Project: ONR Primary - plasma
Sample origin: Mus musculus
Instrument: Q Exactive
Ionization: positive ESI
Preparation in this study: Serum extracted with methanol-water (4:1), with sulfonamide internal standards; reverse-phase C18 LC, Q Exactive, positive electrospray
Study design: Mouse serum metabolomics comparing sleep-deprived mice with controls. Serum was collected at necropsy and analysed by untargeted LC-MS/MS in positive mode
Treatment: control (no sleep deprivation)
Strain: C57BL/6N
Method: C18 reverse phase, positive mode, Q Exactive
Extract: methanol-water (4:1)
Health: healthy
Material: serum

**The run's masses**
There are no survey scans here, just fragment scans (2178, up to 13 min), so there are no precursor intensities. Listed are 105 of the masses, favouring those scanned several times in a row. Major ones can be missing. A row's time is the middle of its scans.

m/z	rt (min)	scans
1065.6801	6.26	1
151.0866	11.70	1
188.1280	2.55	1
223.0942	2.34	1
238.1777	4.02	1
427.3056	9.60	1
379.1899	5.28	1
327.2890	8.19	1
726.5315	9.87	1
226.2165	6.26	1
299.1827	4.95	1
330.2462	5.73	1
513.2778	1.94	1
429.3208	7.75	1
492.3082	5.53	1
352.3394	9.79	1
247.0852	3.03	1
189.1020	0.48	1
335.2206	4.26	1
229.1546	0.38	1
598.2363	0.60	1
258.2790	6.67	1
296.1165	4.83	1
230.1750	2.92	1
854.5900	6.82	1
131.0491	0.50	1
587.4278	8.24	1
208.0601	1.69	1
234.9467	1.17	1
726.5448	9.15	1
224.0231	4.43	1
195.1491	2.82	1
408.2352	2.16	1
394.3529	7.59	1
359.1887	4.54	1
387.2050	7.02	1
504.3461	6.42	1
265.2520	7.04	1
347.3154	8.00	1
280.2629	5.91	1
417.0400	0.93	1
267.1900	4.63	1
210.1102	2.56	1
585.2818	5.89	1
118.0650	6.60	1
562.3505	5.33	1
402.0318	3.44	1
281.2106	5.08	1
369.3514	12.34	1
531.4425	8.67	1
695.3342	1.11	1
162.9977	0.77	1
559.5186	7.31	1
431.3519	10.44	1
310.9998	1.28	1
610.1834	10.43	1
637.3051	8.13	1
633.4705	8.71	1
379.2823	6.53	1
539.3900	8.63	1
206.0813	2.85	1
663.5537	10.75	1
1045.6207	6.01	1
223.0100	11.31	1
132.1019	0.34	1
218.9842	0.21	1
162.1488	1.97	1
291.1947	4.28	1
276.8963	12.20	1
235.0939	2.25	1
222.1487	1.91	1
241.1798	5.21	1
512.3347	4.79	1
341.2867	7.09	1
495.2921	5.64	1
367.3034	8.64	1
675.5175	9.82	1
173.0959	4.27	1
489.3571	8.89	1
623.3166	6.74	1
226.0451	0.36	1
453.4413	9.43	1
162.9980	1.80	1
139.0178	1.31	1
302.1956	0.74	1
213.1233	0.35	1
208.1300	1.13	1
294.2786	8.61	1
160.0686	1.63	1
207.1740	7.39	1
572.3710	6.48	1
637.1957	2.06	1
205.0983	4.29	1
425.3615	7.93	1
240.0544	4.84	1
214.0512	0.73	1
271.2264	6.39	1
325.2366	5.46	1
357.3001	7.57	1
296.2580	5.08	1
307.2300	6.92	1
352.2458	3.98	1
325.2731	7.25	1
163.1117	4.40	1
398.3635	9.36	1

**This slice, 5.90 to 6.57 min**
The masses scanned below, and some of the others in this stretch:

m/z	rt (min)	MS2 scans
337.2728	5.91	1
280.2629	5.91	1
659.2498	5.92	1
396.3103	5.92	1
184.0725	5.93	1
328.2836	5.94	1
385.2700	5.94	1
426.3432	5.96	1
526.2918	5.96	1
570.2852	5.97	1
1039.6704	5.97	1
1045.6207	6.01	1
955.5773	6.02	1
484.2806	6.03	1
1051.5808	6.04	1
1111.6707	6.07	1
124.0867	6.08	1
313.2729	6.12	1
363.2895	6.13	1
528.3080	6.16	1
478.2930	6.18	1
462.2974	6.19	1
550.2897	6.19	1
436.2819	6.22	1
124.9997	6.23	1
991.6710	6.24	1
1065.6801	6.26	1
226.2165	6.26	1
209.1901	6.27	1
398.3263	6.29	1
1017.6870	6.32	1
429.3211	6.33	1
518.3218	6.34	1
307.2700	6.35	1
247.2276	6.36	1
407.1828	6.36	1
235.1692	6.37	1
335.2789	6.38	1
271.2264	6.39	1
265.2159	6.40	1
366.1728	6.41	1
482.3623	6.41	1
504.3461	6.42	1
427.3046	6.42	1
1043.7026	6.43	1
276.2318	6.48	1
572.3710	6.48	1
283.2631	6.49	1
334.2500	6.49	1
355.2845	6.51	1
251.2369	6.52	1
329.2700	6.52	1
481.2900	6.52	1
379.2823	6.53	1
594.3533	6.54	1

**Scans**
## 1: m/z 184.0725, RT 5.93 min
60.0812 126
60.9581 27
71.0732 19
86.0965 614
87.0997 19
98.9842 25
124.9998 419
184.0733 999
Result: Ion formula C5H15NO4P+; adduct and structure open. Estimated probability 1.00.
Assigned peaks:
- 60.0812 = C3H10N+
- 86.0965 = C5H12N+
- 124.9998 = C2H6O4P+
- 184.0733 = C5H15NO4P+ precursor

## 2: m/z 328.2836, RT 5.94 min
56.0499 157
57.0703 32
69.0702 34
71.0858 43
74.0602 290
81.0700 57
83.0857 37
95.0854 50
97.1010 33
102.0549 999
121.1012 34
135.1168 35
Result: Ion formula C19H38NO3+; adduct and structure open. Estimated probability 0.96.
Assigned peaks:
- 56.0499 = C3H6N+
- 71.0858 = C5H11+
- 74.0602 = C3H8NO+
- 81.0700 = C6H9+
- 95.0854 = C7H11+
- 102.0549 = C4H8NO2+

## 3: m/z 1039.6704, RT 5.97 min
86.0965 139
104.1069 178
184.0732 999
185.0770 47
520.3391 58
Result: Tentative composition C52H101N2O14P2+. Estimated probability 0.80.
Assigned peaks:
- 86.0965 = C5H12N+
- 104.1069 = C5H14NO+
- 184.0732 = C5H15NO4P+

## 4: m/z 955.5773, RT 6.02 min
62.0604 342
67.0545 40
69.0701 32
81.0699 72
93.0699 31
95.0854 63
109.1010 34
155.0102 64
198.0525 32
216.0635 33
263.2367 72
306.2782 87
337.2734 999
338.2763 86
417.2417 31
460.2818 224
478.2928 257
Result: Tentative composition C46H89N2O14P2+. Estimated probability 0.83.
Assigned peaks:
- 62.0604 = C2H8NO+
- 81.0699 = C6H9+
- 95.0854 = C7H11+
- 155.0102 = C3H8O5P+
- 263.2367 = C18H31O+
- 306.2782 = C20H36NO+
- 337.2734 = C21H37O3+
- 460.2818 = C23H43NO6P+
- 478.2928 = C23H45NO7P+

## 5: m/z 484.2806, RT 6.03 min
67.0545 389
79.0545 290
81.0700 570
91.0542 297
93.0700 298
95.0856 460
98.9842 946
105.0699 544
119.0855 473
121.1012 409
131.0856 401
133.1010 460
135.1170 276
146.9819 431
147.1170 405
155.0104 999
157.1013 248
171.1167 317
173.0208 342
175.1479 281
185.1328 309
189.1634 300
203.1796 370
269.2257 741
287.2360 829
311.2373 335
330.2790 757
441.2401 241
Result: Fragments with one fitting formula: 171.1167 C13H15+, 157.1013 C12H13+, 147.1170 C11H15+, 135.1170 C10H15+, 133.1010 C10H13+, 131.0856 C10H11+, 121.1012 C9H13+, 119.0855 C9H11+, 105.0699 C8H9+, 95.0856 C7H11+, 93.0700 C7H9+, 91.0542 C7H7+, 81.0700 C6H9+, 79.0545 C6H7+, 67.0545 C5H7+. Commonly read as 91.0542 (benzyl or tropylium), though other structures fit.

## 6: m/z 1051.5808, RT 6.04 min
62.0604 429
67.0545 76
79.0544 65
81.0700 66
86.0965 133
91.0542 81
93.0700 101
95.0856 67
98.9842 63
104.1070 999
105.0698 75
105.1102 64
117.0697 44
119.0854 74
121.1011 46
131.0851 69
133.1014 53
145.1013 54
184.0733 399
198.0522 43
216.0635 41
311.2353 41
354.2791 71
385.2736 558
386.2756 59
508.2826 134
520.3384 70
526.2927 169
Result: Tentatively the lipid LPE 22:6 (C27H44NO7P, [2M+H]+). This ion alone may not settle the call. Estimated probability 0.51.
Assigned peaks:
- 62.0604 = C2H8NO+
- 67.0545 = C5H7+
- 79.0544 = C6H7+
- 81.0700 = C6H9+
- 86.0965 = C5H12N+
- 91.0542 = C7H7+
- 93.0700 = C7H9+
- 95.0856 = C7H11+
- 98.9842 = H4O4P+
- 104.1070 = C5H14NO+
- 105.0698 = C8H9+
- 117.0697 = C9H9+
- 119.0854 = C9H11+
- 121.1011 = C9H13+
- 131.0851 = C10H11+
- 133.1014 = C10H13+
- 145.1013 = C11H13+
- 184.0733 = C5H15NO4P+
- 198.0522 = C5H13NO5P+
- 216.0635 = C5H15NO6P+
- 311.2353 = C15H36O4P+
- 354.2791 = C24H36NO+

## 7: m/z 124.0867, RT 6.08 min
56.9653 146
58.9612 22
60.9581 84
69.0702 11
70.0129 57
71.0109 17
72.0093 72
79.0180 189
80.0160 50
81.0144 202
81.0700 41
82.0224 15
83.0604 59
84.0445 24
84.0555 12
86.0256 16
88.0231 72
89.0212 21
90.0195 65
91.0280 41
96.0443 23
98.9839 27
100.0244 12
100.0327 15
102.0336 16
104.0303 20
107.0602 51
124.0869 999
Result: Tentative composition C6H10N3+.

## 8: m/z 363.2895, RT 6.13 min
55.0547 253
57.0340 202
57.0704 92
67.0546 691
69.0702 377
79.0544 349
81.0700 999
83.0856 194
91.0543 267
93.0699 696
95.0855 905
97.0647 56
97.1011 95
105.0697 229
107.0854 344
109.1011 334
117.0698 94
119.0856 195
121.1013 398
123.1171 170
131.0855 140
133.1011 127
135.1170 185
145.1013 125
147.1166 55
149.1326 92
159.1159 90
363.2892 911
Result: Ion formula C23H39O3+; adduct and structure open. Estimated probability 1.00.
Assigned peaks:
- 55.0547 = C4H7+
- 57.0340 = C3H5O+
- 57.0704 = C4H9+
- 67.0546 = C5H7+
- 69.0702 = C5H9+
- 79.0544 = C6H7+
- 81.0700 = C6H9+
- 83.0856 = C6H11+
- 91.0543 = C7H7+
- 93.0699 = C7H9+
- 95.0855 = C7H11+
- 97.0647 = C6H9O+
- 97.1011 = C7H13+
- 105.0697 = C8H9+
- 107.0854 = C8H11+
- 109.1011 = C8H13+
- 117.0698 = C9H9+
- 119.0856 = C9H11+
- 121.1013 = C9H13+
- 123.1171 = C9H15+
- 131.0855 = C10H11+
- 133.1011 = C10H13+
- 135.1170 = C10H15+
- 145.1013 = C11H13+
- 147.1166 = C11H15+
- 149.1326 = C11H17+
- 159.1159 = C12H15+
- 363.2892 = C23H39O3+ precursor

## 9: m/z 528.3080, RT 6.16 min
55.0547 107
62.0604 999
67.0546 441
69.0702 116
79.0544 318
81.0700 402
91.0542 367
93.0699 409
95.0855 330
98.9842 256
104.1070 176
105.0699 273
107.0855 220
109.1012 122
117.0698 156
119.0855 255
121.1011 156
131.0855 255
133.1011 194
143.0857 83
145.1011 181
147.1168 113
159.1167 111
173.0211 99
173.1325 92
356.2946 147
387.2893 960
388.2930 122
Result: lysophosphatidylethanolamine; LPE 22:5; C27H46NO7P; [M+H]+.
Assigned peaks:
- 55.0547 = C4H7+
- 62.0604 = C2H8NO+
- 67.0546 = C5H7+
- 69.0702 = C5H9+
- 79.0544 = C6H7+
- 81.0700 = C6H9+
- 91.0542 = C7H7+
- 93.0699 = C7H9+
- 95.0855 = C7H11+
- 98.9842 = H4O4P+
- 105.0699 = C8H9+
- 107.0855 = C8H11+
- 109.1012 = C8H13+
- 117.0698 = C9H9+
- 119.0855 = C9H11+
- 121.1011 = C9H13+
- 131.0855 = C10H11+
- 133.1011 = C10H13+
- 143.0857 = C11H11+
- 145.1011 = C11H13+
- 147.1168 = C11H15+
- 159.1167 = C12H15+
- 173.0211 = C3H10O6P+
- 173.1325 = C13H17+
- 356.2946 = C24H38NO+
- 387.2893 = C25H39O3+

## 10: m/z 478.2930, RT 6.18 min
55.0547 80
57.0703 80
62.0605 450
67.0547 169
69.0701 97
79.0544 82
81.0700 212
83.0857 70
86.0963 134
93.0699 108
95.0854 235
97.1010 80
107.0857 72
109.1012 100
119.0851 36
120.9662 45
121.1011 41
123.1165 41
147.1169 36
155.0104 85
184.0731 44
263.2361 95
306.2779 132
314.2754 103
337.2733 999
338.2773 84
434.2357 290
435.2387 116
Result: LPE 18:2, C23H44NO7P, [M+H]+; lysophosphatidylethanolamine by its class-specific fragments.
Assigned peaks:
- 55.0547 = C4H7+
- 57.0703 = C4H9+
- 62.0605 = C2H8NO+
- 67.0547 = C5H7+
- 69.0701 = C5H9+
- 79.0544 = C6H7+
- 81.0700 = C6H9+
- 83.0857 = C6H11+
- 93.0699 = C7H9+
- 95.0854 = C7H11+
- 97.1010 = C7H13+
- 107.0857 = C8H11+
- 109.1012 = C8H13+
- 121.1011 = C9H13+
- 123.1165 = C9H15+
- 155.0104 = C3H8O5P+
- 263.2361 = C18H31O+
- 306.2779 = C20H36NO+
- 337.2733 = C21H37O3+

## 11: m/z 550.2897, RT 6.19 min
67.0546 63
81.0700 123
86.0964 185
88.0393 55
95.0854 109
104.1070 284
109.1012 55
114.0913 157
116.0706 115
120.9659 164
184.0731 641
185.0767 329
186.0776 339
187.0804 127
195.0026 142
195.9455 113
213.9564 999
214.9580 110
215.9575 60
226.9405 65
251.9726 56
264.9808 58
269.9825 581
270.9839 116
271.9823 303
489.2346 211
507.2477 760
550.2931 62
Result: Elutes with scan 9, and the two masses fit one molecule, C27H46NO7P, as [M+H]+ there and [M+Na]+ here. The ion is then C27H46NNaO7P+.

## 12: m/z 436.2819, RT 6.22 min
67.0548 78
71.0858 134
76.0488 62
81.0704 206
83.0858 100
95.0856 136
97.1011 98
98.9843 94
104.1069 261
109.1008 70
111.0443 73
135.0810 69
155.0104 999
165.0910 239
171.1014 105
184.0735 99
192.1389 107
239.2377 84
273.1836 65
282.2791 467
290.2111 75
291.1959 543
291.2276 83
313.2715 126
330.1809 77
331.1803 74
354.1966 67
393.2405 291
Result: Probably CAR 16:1, C23H43NO4, as [M+K]+. This ion alone may not settle the call. Estimated probability 0.83.
Assigned peaks:
- 67.0548 = C5H7+
- 71.0858 = C5H11+
- 81.0704 = C6H9+
- 83.0858 = C6H11+
- 95.0856 = C7H11+
- 97.1011 = C7H13+
- 98.9843 = C2H4KO2+
- 104.1069 = C5H14NO+
- 109.1008 = C8H13+
- 111.0443 = C6H7O2+
- 135.0810 = C9H11O+
- 155.0104 = C5H8KO3+
- 165.0910 = C10H13O2+
- 171.1014 = C9H15O3+
- 192.1389 = C12H18NO+
- 239.2377 = C16H31O+
- 282.2791 = C18H36NO+
- 393.2405 = C21H38KO4+

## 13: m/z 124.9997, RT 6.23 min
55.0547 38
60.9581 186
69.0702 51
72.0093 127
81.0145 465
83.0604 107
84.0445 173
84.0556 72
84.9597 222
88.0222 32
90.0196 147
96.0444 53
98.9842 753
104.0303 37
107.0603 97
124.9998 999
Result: Ion C2H6O4P+, likely [M+H]+ of C2H5O4P; structure open.

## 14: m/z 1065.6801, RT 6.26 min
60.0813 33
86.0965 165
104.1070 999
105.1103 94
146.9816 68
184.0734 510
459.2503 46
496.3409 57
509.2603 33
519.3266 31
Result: Tentative composition C52H104N2NaO14P2+. This ion alone may not settle the call. Estimated probability 0.75.
Assigned peaks:
- 86.0965 = C5H12N+
- 104.1070 = C5H14NO+
- 146.9816 = C2H5NaO4P+

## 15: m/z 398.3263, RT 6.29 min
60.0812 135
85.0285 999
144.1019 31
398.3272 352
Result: Comes out with scan 12, and the two masses fit one molecule, C23H43NO4, as [M+K]+ there and [M+H]+ here. That would make the ion C23H44NO4+.
Assigned peaks:
- 60.0812 = C3H10N+
- 85.0285 = C4H5O2+
- 398.3272 = C23H44NO4+ precursor

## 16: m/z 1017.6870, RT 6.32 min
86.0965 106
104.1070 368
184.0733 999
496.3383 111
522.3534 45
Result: Fragments with one fitting formula: 104.1070 C5H14NO+, 86.0965 C5H12N+. Commonly read as 104.1070 (choline), though other structures fit.

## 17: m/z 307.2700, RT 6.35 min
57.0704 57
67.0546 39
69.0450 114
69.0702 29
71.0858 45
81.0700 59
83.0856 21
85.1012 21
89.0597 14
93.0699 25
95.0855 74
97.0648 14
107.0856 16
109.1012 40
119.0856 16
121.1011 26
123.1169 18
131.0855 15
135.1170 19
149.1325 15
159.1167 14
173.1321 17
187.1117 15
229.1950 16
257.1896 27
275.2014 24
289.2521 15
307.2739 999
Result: Fragments with one fitting formula: 107.0856 C8H11+, 97.0648 C6H9O+, 95.0855 C7H11+, 93.0699 C7H9+, 89.0597 C4H9O2+, 85.1012 C6H13+, 83.0856 C6H11+, 81.0700 C6H9+, 71.0858 C5H11+, 69.0702 C5H9+, 69.0450 C3H5N2+, 67.0546 C5H7+, 57.0704 C4H9+. Tentative formulas, best first: C14H35N4O3+, score 0.22.

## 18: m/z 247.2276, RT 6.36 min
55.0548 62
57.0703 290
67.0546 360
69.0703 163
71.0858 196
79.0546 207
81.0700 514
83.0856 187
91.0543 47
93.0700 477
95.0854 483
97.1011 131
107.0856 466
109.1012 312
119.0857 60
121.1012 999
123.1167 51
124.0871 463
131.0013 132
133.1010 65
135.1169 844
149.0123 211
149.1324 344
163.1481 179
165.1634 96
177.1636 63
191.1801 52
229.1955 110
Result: Ion C14H31O3+, likely [M+H]+ of C14H30O3; structure open. This scan alone may not settle the call. Estimated probability 0.75.
Possible structures for C14H30O3 [M+H]+ (probability):
- 2-(2-decoxyethoxy)ethanol, CCCCCCCCCCOCCOCCO: 0.48
- none of these: 0.52
Assigned peaks:
- 55.0548 = C4H7+
- 57.0703 = C4H9+
- 67.0546 = C5H7+
- 69.0703 = C5H9+
- 71.0858 = C5H11+
- 79.0546 = C6H7+
- 81.0700 = C6H9+
- 83.0856 = C6H11+
- 93.0700 = C7H9+
- 95.0854 = C7H11+
- 97.1011 = C7H13+
- 107.0856 = C8H11+
- 109.1012 = C8H13+
- 121.1012 = C9H13+
- 123.1167 = C9H15+
- 135.1169 = C10H15+
- 149.1324 = C11H17+
- 163.1481 = C12H19+
- 165.1634 = C12H21+
- 177.1636 = C13H21+

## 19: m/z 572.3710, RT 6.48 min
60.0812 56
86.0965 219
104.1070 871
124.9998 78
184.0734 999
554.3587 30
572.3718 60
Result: lysophosphatidylcholine; LPC 22:4; C30H54NO7P; [M+H]+.
Assigned peaks:
- 60.0812 = C3H10N+
- 86.0965 = C5H12N+
- 104.1070 = C5H14NO+
- 124.9998 = C2H6O4P+
- 184.0734 = C5H15NO4P+
- 572.3718 = C30H55NO7P+ precursor

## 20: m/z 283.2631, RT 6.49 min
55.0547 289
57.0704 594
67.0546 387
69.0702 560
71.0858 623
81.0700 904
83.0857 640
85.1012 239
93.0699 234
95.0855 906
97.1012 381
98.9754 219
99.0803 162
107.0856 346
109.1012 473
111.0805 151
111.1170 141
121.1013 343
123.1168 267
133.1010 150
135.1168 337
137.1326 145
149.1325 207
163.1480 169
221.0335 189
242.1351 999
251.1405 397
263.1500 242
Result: Ion C18H35O2+, likely [M+H]+ of C18H34O2; structure open. Estimated probability 0.79.
Assigned peaks:
- 55.0547 = C4H7+
- 57.0704 = C4H9+
- 67.0546 = C5H7+
- 69.0702 = C5H9+
- 71.0858 = C5H11+
- 81.0700 = C6H9+
- 83.0857 = C6H11+
- 85.1012 = C6H13+
- 93.0699 = C7H9+
- 95.0855 = C7H11+
- 97.1012 = C7H13+
- 99.0803 = C6H11O+
- 107.0856 = C8H11+
- 109.1012 = C8H13+
- 111.0805 = C7H11O+
- 111.1170 = C8H15+
- 121.1013 = C9H13+
- 123.1168 = C9H15+
- 133.1010 = C10H13+
- 135.1168 = C10H15+
- 137.1326 = C10H17+
- 149.1325 = C11H17+

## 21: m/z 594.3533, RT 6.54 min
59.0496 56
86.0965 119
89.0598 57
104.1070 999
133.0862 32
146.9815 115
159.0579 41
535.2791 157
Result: Appears at about the same time as scan 19, and the two masses fit one molecule, C30H54NO7P, as [M+H]+ there and [M+Na]+ here. Tentatively the lipid LPC 22:4 (C30H54NO7P, [M+Na]+). Estimated probability 0.61.
Assigned peaks:
- 59.0496 = C3H7O+
- 86.0965 = C5H12N+
- 104.1070 = C5H14NO+
- 146.9815 = C2H5NaO4P+
- 535.2791 = C27H45NaO7P+

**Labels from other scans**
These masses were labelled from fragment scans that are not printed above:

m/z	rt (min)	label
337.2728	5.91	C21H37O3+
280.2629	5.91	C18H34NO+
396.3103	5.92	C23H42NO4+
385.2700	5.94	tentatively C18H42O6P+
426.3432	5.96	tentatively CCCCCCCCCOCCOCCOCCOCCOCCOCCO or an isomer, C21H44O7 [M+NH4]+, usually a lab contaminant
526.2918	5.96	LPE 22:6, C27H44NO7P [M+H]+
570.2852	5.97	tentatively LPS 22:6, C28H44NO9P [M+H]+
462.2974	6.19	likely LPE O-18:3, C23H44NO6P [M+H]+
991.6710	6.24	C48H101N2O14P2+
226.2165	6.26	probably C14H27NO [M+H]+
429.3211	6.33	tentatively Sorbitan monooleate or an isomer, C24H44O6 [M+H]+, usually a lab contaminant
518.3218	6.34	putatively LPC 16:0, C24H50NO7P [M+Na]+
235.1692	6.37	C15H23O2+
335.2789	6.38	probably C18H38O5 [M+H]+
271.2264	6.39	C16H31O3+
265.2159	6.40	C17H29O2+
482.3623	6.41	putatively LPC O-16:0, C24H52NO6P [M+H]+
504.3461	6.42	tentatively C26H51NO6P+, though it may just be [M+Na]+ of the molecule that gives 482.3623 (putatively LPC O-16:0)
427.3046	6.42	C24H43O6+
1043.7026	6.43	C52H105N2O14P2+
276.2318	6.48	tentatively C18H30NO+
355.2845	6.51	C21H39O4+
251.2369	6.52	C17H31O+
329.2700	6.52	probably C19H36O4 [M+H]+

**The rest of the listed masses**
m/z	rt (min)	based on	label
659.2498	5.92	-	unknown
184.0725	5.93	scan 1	C5H15NO4P+
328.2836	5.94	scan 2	C19H38NO3+
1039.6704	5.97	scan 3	tentatively C52H101N2O14P2+
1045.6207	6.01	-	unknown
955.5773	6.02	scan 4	tentatively C46H89N2O14P2+
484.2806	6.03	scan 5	unknown
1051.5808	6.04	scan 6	tentatively LPE 22:6, C27H44NO7P [2M+H]+
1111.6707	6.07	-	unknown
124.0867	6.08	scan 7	tentatively C6H10N3+
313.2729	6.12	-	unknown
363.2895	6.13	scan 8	C23H39O3+
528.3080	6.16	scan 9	LPE 22:5, C27H46NO7P [M+H]+
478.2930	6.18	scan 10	LPE 18:2, C23H44NO7P [M+H]+
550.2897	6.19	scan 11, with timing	probably [M+Na]+ of the molecule that gives 528.3080 (LPE 22:5)
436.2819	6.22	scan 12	likely CAR 16:1, C23H43NO4 [M+K]+
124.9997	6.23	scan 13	probably C2H5O4P [M+H]+
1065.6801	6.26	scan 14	tentatively C52H104N2NaO14P2+
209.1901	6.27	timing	probably [M+H-NH3]+ of the molecule that gives 226.2165 (C14H27NO)
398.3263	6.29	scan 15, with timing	probably [M+H]+ of the molecule that gives 436.2819 (likely CAR 16:1)
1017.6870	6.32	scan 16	unknown
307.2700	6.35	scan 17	unknown
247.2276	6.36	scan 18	probably C14H30O3 [M+H]+
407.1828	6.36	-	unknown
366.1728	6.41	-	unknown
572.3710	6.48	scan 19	LPC 22:4, C30H54NO7P [M+H]+
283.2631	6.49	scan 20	probably C18H34O2 [M+H]+
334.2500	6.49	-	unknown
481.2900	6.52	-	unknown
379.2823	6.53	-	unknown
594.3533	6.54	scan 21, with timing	probably [M+Na]+ of the molecule that gives 572.3710 (LPC 22:4)

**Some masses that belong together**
- At 6.16 min, 2 masses probably come from one molecule, LPE 22:5 (C27H46NO7P): 528.3080 [M+H]+ and 550.2897 [M+Na]+.
- At 6.22 min, 2 masses probably come from one molecule, likely CAR 16:1 (C23H43NO4): 436.2819 [M+K]+ and 398.3263 [M+H]+.
- At 6.26 min, 2 masses probably come from one molecule, C14H27NO: 226.2165 [M+H]+ and 209.1901 [M+H-NH3]+.
- At 6.48 min, 2 masses probably come from one molecule, LPC 22:4 (C30H54NO7P): 572.3710 [M+H]+ and 594.3533 [M+Na]+.